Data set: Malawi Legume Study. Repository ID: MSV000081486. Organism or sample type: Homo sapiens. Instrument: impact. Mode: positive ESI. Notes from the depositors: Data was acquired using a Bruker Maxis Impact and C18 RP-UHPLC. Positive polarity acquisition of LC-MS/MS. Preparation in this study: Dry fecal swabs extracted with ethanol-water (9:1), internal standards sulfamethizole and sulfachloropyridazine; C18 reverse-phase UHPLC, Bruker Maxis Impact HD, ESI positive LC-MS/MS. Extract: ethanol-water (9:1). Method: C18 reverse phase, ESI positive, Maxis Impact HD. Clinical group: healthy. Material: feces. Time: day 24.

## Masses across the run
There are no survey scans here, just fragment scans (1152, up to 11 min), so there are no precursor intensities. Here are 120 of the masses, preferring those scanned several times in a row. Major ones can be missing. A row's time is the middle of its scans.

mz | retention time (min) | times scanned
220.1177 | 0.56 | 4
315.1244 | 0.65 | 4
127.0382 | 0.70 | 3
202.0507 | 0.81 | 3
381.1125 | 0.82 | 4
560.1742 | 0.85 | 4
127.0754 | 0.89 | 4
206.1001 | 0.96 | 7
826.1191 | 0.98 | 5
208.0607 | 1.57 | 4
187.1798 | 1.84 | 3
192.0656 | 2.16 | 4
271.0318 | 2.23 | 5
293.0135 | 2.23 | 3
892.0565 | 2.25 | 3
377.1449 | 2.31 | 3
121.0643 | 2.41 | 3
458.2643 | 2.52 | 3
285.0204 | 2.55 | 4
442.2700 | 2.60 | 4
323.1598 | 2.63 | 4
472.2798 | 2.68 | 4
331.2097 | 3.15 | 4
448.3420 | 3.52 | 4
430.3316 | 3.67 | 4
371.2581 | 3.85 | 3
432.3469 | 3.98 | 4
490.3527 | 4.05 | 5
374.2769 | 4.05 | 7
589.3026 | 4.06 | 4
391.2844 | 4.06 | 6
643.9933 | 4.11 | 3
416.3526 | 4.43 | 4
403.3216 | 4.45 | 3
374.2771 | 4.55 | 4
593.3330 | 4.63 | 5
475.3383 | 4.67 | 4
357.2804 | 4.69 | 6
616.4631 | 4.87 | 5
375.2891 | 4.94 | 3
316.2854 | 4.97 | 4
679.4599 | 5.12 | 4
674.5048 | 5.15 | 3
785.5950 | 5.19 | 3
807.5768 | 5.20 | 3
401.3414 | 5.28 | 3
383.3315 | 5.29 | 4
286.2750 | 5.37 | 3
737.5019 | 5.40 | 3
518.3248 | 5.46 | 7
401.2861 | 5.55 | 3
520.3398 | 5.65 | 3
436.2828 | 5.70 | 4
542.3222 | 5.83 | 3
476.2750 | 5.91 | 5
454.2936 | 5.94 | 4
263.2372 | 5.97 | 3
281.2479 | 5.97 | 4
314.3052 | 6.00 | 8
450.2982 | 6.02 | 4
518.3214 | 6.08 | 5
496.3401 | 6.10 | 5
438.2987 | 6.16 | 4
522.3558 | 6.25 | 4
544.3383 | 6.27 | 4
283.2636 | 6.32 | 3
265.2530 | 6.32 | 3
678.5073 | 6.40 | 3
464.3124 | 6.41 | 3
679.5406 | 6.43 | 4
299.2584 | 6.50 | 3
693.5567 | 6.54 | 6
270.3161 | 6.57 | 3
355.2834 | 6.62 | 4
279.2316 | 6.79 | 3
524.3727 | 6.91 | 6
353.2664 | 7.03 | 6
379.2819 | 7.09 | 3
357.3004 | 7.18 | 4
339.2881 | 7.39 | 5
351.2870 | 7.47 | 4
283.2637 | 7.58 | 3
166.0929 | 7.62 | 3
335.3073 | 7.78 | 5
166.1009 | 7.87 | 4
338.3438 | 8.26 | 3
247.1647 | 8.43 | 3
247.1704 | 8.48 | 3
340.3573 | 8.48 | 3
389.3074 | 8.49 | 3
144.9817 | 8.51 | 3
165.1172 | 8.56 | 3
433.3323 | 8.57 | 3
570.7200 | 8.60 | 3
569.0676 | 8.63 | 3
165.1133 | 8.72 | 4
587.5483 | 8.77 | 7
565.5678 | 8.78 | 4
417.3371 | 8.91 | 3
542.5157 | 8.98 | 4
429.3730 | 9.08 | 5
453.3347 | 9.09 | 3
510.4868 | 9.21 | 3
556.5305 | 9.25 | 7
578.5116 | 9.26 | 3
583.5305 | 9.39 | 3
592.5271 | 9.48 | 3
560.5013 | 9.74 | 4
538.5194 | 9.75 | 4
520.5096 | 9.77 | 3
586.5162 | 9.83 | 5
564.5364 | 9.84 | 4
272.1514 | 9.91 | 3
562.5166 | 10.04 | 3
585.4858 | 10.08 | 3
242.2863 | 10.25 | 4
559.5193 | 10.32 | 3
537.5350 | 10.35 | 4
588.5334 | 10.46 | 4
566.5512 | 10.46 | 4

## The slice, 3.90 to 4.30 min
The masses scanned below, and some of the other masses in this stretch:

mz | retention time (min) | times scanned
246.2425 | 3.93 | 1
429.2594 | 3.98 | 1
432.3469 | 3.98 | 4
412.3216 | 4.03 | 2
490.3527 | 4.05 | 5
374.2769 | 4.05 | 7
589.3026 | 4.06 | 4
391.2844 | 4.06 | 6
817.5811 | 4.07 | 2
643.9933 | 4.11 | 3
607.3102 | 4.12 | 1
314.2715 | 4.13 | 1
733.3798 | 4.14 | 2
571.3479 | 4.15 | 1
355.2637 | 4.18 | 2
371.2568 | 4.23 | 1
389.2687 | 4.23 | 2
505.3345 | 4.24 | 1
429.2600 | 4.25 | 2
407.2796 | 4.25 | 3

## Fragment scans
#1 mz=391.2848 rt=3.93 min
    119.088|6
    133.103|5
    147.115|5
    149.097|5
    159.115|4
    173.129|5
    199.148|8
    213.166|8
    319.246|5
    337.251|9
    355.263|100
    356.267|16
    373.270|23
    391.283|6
Ion formula C24H39O4+; adduct and structure open. This scan alone may not settle the call.
Peaks: m/z 199.148 C15H19+ | m/z 337.251 C24H33O+ (loss of 3 H2O) | m/z 355.263 C24H35O2+ (loss of 2 H2O) | m/z 391.283 precursor

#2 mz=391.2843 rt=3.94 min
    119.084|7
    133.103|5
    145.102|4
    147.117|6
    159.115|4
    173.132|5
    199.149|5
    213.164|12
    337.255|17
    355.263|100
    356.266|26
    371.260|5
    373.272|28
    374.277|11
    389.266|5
Ion formula C24H39O4+; adduct and structure open. This scan alone may not settle the call.
Peaks: m/z 145.102 C11H13+ | m/z 147.117 C11H15+ | m/z 173.132 C13H17+ | m/z 213.164 C16H21+ | m/z 355.263 C24H35O2+ (loss of 2 H2O) | m/z 373.272 C24H37O3+ (loss of H2O)

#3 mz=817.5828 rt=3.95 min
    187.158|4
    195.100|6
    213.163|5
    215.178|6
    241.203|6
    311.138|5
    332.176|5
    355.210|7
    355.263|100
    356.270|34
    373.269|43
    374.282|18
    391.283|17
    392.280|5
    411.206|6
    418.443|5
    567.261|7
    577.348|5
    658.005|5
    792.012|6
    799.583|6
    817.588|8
Ion formula C48H81O10+; adduct and structure open.
Peaks: m/z 213.163 C16H21+ | m/z 215.178 C16H23+ | m/z 355.210 C19H31O6+ | m/z 355.263 C24H35O2+ | m/z 356.270 C24H36O2+• | m/z 374.282 C24H38O3+• | m/z 391.283 C24H39O4+ | m/z 817.588 precursor

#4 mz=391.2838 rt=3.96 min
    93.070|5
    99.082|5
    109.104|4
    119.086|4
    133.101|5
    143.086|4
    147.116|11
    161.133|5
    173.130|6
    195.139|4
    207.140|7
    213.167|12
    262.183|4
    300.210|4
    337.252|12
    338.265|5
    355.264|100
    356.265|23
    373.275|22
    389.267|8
Likely formula C24H38O4 ([M+H]+, ion C24H39O4+).
Peaks: m/z 93.070 C7H9+ | m/z 119.086 C9H11+ | m/z 133.101 C10H13+ | m/z 147.116 C11H15+ | m/z 161.133 C12H17+ | m/z 337.252 C24H33O+ (loss of 3 H2O) | m/z 355.264 C24H35O2+ (loss of 2 H2O) | m/z 373.275 C24H37O3+ (loss of H2O)

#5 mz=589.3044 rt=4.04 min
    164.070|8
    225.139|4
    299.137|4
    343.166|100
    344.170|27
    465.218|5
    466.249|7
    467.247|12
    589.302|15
[M+H]+ of C33H40N4O6; best candidate, uncertain: C=CC1=C(C)C(CC2=NC(=Cc3[nH]c(CC4NC(=O)C(C)=C4CC)c(C)c3CCC(=O)O)C(CCC(=O)O)=C2C)NC1=O. This scan alone may not settle the call.
Peaks: m/z 164.070 C9H10NO2+ | m/z 225.139 C15H17N2+ | m/z 343.166 C19H23N2O4+ | m/z 465.218 C30H29N2O3+ | m/z 466.249 C30H32N3O2+ | m/z 589.302 precursor
Ranked candidates for C33H40N4O6 [M+H]+: C=CC1=C(C)C(CC2=NC(=Cc3[nH]c(CC4NC(=O)C(C)=C4CC)c(C)c3CCC(=O)O)C(CCC(=O)O)=C2C)NC1=O, p=53% | none of these, p=47%

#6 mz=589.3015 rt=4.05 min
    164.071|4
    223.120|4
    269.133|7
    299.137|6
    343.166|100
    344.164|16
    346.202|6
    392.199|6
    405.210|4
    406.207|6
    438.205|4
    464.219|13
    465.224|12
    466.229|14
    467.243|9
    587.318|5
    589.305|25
[M+H]+ of C33H40N4O6; best candidate, uncertain: C=CC1=C(C)C(CC2=NC(=Cc3[nH]c(CC4NC(=O)C(C)=C4CC)c(C)c3CCC(=O)O)C(CCC(=O)O)=C2C)NC1=O. Class: Tetrapyrroles and derivatives.
Peaks: m/z 164.071 C9H10NO2+ | m/z 269.133 C21H17+ | m/z 343.166 C19H23N2O4+ | m/z 344.164 C23H22NO2+ | m/z 346.202 C20H28NO4+ | m/z 438.205 C29H28NO3+ | m/z 465.224 C26H31N3O5+• | m/z 589.305 precursor
Ranked candidates for C33H40N4O6 [M+H]+: C=CC1=C(C)C(CC2=NC(=Cc3[nH]c(CC4NC(=O)C(C)=C4CC)c(C)c3CCC(=O)O)C(CCC(=O)O)=C2C)NC1=O, p=54% | none of these, p=46%

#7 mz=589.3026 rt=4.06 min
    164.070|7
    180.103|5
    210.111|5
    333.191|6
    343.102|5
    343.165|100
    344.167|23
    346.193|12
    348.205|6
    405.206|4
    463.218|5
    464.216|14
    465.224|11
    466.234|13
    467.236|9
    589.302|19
[M+H]+ of C33H40N4O6; best candidate, uncertain: C=CC1=C(C)C(CC2=NC(=Cc3[nH]c(CC4NC(=O)C(C)=C4CC)c(C)c3CCC(=O)O)C(CCC(=O)O)=C2C)NC1=O.
Peaks: m/z 164.070 C9H10NO2+ | m/z 333.191 C17H25N4O3+ | m/z 343.102 C16H15N4O5+ | m/z 343.165 C19H23N2O4+ | m/z 405.206 C26H29O4+ | m/z 464.216 C26H30N3O5+ | m/z 465.224 C26H31N3O5+• | m/z 466.234 C26H32N3O5+ | m/z 589.302 precursor
Ranked candidates for C33H40N4O6 [M+H]+: C=CC1=C(C)C(CC2=NC(=Cc3[nH]c(CC4NC(=O)C(C)=C4CC)c(C)c3CCC(=O)O)C(CCC(=O)O)=C2C)NC1=O, p=55% | none of these, p=45%

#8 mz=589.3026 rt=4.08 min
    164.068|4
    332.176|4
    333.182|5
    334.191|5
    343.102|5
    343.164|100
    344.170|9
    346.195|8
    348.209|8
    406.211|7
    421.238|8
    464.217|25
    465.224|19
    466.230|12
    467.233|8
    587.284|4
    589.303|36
[M+H]+ of C33H40N4O6; best candidate, uncertain: C=CC1=C(C)C(CC2=NC(=Cc3[nH]c(CC4NC(=O)C(C)=C4CC)c(C)c3CCC(=O)O)C(CCC(=O)O)=C2C)NC1=O.
Peaks: m/z 332.176 C21H22N3O+ | m/z 333.182 C18H25N2O4+ | m/z 334.191 C21H24N3O+ | m/z 343.164 C19H23N2O4+ | m/z 406.211 C24H28N3O3+ | m/z 464.217 C26H30N3O5+ | m/z 465.224 C26H31N3O5+• | m/z 467.233 C30H31N2O3+ | m/z 589.303 precursor
Ranked candidates for C33H40N4O6 [M+H]+: C=CC1=C(C)C(CC2=NC(=Cc3[nH]c(CC4NC(=O)C(C)=C4CC)c(C)c3CCC(=O)O)C(CCC(=O)O)=C2C)NC1=O, p=53% | none of these, p=47%

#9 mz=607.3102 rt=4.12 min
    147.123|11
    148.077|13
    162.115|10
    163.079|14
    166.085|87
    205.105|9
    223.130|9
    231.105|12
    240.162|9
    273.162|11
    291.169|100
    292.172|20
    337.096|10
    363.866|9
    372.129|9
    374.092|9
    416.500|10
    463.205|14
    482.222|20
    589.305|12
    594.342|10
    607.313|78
Tentative composition C33H43N4O7+. This scan alone may not settle the call.
Peaks: m/z 147.123 C5H15N4O+ | m/z 166.085 C7H10N4O+• | m/z 291.169 C16H23N2O3+ | m/z 607.313 precursor

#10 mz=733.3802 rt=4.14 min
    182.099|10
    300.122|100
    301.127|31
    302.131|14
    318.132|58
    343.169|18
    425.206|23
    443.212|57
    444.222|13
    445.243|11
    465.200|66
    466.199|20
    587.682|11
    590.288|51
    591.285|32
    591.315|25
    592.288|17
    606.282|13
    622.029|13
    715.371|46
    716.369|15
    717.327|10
Precursor loses H2O to 715.371. Candidate ion formulas, none certain: C43H52F3N2O5+, score 0.87; C40H53N4O9+, score 0.13. Top candidate: [M+H]+ of C43H51F3N2O5. Under C43H52F3N2O5+: fragments: 715.371 C43H50F3N2O4+, 606.282 C36H39F3NO4+, 592.288 C35H40F2NO5+, 591.285 C40H38F3O+, 590.288 C36H39F3NO3+, 300.122 C17H18NO4+, 182.099 C7H14F2NO2+. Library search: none.

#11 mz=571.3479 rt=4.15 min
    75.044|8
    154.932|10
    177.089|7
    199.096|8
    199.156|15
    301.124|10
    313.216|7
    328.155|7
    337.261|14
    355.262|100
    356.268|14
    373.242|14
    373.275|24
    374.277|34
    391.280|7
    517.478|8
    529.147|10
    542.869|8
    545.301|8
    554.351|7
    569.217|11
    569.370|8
Ion formula C30H51O10+; adduct and structure open. Much of the strong signal is not assigned to this ion.

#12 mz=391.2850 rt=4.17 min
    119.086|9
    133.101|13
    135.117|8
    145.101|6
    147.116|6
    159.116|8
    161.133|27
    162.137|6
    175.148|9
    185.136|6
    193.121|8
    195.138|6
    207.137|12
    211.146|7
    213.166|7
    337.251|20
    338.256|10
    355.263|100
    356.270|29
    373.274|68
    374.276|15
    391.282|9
Ion formula C24H39O4+; adduct and structure open. Class: Steroids and steroid derivatives.
Peaks: m/z 119.086 C9H11+ | m/z 133.101 C10H13+ | m/z 135.117 C10H15+ | m/z 145.101 C11H13+ | m/z 147.116 C11H15+ | m/z 159.116 C12H15+ | m/z 161.133 C12H17+ | m/z 175.148 C13H19+ | m/z 195.138 C12H19O2+ | m/z 207.137 C13H19O2+ | m/z 337.251 C24H33O+ (loss of 3 H2O) | m/z 355.263 C24H35O2+ (loss of 2 H2O) | m/z 373.274 C24H37O3+ (loss of H2O) | m/z 391.282 precursor

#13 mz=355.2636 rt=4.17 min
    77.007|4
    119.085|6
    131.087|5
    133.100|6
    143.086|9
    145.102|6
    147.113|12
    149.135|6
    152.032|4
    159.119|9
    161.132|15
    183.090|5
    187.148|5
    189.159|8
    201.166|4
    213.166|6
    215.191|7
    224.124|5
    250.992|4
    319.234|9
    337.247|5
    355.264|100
Ion formula C24H35O2+; adduct and structure open. Possibly formed in the source.

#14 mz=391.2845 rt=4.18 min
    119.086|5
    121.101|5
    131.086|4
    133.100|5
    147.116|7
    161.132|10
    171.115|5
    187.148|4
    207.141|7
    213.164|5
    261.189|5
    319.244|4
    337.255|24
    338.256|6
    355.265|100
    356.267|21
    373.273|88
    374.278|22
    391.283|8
Ion formula C24H39O4+; adduct and structure open. This scan alone may not settle the call.

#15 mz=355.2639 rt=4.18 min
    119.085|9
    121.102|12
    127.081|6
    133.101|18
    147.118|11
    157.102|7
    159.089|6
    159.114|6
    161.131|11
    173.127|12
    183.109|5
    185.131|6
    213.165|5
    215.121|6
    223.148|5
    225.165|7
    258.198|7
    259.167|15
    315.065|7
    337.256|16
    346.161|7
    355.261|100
Tentative composition C24H35O2+. Possibly formed in the source.

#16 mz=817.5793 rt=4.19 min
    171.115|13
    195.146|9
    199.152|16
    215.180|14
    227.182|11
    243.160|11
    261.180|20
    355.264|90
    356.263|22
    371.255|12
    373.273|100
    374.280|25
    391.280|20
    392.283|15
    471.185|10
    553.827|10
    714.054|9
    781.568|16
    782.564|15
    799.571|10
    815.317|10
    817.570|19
Ion formula C48H81O10+; adduct and structure open. This scan alone may not settle the call.
Peaks: m/z 215.180 C16H23+ | m/z 355.264 C24H35O2+ | m/z 373.273 C24H37O3+ | m/z 374.280 C24H38O3+• | m/z 799.571 C48H79O9+ (loss of H2O)

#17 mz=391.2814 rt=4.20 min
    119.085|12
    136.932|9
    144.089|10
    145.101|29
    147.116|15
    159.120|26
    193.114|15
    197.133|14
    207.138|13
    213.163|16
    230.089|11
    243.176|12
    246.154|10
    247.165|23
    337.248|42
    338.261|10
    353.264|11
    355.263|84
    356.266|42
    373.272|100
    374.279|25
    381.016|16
Precursor loses 3 H2O to 337.248. By mass alone: 145.101 C11H13+, 119.085 C9H11+. No formula scored well. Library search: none.

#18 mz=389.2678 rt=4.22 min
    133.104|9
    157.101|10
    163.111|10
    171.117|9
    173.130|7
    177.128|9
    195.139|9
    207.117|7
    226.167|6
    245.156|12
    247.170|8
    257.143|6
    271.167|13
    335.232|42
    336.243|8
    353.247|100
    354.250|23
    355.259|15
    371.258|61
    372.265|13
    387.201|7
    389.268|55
Ion formula C24H37O4+; adduct and structure open. This scan alone may not settle the call.
Peaks: m/z 157.101 C12H13+ | m/z 163.111 C11H15O+ | m/z 171.117 C13H15+ | m/z 177.128 C12H17O+ | m/z 207.117 C16H15+ | m/z 247.170 C16H23O2+ | m/z 353.247 C24H33O2+ (loss of 2 H2O) | m/z 371.258 C24H35O3+ (loss of H2O) | m/z 372.265 C24H36O3+• | m/z 389.268 precursor
Ranked candidates: 3,12-Diketocholanic acid, CC(CCC(=O)O)C1CCC2C3CCC4CC(=O)CCC4(C)C3CC(=O)C12C as [M+H]+, p=23% | 7-Ketodeoxycholic acid, CC(CCC(=O)O)C1CCC2C3C(=O)CC4CC(O)CCC4(C)C3CC(O)C12C as [M+H-H2O]+, p=6% | none of these, p=71%

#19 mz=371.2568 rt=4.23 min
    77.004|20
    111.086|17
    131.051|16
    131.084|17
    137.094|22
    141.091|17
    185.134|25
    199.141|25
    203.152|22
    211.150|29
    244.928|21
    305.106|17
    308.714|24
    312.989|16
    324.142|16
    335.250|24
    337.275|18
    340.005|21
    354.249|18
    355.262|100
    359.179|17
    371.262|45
Tentative composition C24H35O3+. This scan alone may not settle the call. Much of the strong signal is not assigned to this ion.

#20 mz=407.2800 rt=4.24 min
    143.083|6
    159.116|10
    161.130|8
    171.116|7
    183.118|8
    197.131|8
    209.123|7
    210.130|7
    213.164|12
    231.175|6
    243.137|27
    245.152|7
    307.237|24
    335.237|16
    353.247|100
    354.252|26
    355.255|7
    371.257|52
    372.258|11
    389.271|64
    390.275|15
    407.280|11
Ion formula C24H39O5+; adduct and structure open. This scan alone may not settle the call.
Peaks: m/z 159.116 C12H15+ | m/z 213.164 C16H21+ | m/z 231.175 C16H23O+ | m/z 335.237 C24H31O+ | m/z 353.247 C24H33O2+ (loss of 3 H2O) | m/z 371.257 C24H35O3+ (loss of 2 H2O) | m/z 407.280 precursor
Ranked candidates for C24H38O5 [M+H]+: 3-alpha-7-beta-12-keto, CC(CCC(=O)O)C1CCC2C3C(O)CC4CC(O)CCC4(C)C3CC(=O)C12C, p=6% | 7-Ketodeoxycholic acid, CC(CCC(=O)O)C1CCC2C3C(=O)CC4CC(O)CCC4(C)C3CC(O)C12C, p=3% | 3alpha,12beta-Dihydroxy-11-oxo-5beta-cholan-24-oic Acid, CC(CCC(=O)O)C1CCC2C3CCC4CC(O)CCC4(C)C3C(=O)C(O)C12C, p=3% | none of these, p=88%

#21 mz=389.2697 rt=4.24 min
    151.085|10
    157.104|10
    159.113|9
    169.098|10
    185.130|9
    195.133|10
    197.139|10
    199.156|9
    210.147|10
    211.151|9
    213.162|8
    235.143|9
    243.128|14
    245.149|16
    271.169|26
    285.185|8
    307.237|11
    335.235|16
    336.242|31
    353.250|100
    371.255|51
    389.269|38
Tentative composition C24H37O4+.

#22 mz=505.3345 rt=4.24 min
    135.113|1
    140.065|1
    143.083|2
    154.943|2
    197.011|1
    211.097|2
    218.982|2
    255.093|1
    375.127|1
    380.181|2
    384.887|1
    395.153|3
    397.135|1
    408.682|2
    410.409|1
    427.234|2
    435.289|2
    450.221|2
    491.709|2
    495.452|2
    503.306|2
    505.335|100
Tentative composition C24H50NaO9+. Another ion of the same compound would help confirm this.

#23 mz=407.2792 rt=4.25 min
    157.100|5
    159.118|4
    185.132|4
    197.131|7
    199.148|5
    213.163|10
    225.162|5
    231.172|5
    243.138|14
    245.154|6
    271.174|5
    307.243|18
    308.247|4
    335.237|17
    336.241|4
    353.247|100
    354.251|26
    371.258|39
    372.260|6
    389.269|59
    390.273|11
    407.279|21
[M+H]+ of C24H38O5; best candidate, uncertain: 3-alpha-7-beta-12-keto, CC(CCC(=O)O)C1CCC2C3C(O)CC4CC(O)CCC4(C)C3CC(=O)C12C.
Peaks: m/z 159.118 C12H15+ | m/z 185.132 C14H17+ | m/z 199.148 C15H19+ | m/z 213.163 C16H21+ | m/z 245.154 C16H21O2+ | m/z 307.243 C23H31+ | m/z 335.237 C24H31O+ | m/z 353.247 C24H33O2+ (loss of 3 H2O) | m/z 371.258 C24H35O3+ (loss of 2 H2O) | m/z 389.269 C24H37O4+ (loss of H2O) | m/z 407.279 precursor
Ranked candidates for C24H38O5 [M+H]+: 3-alpha-7-beta-12-keto, CC(CCC(=O)O)C1CCC2C3C(O)CC4CC(O)CCC4(C)C3CC(=O)C12C, p=57% | 3alpha,12beta-Dihydroxy-11-oxo-5beta-cholan-24-oic Acid, CC(CCC(=O)O)C1CCC2C3CCC4CC(O)CCC4(C)C3C(=O)C(O)C12C, p=5% | CC(CCC(=O)O)C1CC(=O)C2C3CCC4CC(O)CCC4(C)C3CC(O)C12C, p=4% | none of these, p=34%

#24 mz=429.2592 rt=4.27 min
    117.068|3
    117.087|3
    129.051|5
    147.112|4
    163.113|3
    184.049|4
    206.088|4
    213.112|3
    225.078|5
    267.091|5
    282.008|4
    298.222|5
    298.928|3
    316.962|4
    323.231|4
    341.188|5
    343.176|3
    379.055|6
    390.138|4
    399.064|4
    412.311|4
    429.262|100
Appears at about the same time as scan 23, and the two masses fit one molecule, C24H38O5, as [M+H]+ there and [M+Na]+ here. The ion is then C24H38NaO5+.

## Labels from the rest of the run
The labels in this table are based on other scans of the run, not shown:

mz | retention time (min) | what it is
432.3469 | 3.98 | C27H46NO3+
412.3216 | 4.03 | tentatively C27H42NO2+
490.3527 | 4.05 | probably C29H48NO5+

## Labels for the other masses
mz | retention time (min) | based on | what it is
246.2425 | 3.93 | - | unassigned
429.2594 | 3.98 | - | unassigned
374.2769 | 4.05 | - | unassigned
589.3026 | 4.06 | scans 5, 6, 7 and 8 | tentatively C=CC1=C(C)C(CC2=NC(=Cc3[nH]c(CC4NC(=O)C(C)=C4CC)c(C)c3CCC(=O)O)C(CCC(=O)O)=C2C)NC1=O, C33H40N4O6 [M+H]+
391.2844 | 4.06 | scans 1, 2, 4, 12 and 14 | probably C24H38O4 [M+H]+
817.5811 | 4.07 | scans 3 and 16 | C48H81O10+
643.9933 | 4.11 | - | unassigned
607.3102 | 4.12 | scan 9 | tentatively C33H43N4O7+
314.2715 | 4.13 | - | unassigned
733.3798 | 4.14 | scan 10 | unassigned
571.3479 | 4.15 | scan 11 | probably C30H51O10+ (the spectrum may be mixed)
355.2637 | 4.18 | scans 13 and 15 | probably C24H35O2+
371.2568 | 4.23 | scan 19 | tentatively C24H35O3+ (the spectrum may be mixed)
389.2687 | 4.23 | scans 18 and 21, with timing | probably [M+H-H2O]+ of the molecule that gives 407.2796 (tentatively 3-alpha-7-beta-12-keto)
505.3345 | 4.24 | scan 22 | tentatively C24H50NaO9+
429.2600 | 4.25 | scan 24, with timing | probably [M+Na]+ of the molecule that gives 407.2796 (tentatively 3-alpha-7-beta-12-keto)
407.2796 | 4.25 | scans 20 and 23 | tentatively 3-alpha-7-beta-12-keto, C24H38O5 [M+H]+

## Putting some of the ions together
- At 4.25 min, 3 masses probably come from one molecule, tentatively 3-alpha-7-beta-12-keto (C24H38O5): 407.2796 [M+H]+, 429.2600 [M+Na]+ and 389.2687 [M+H-H2O]+.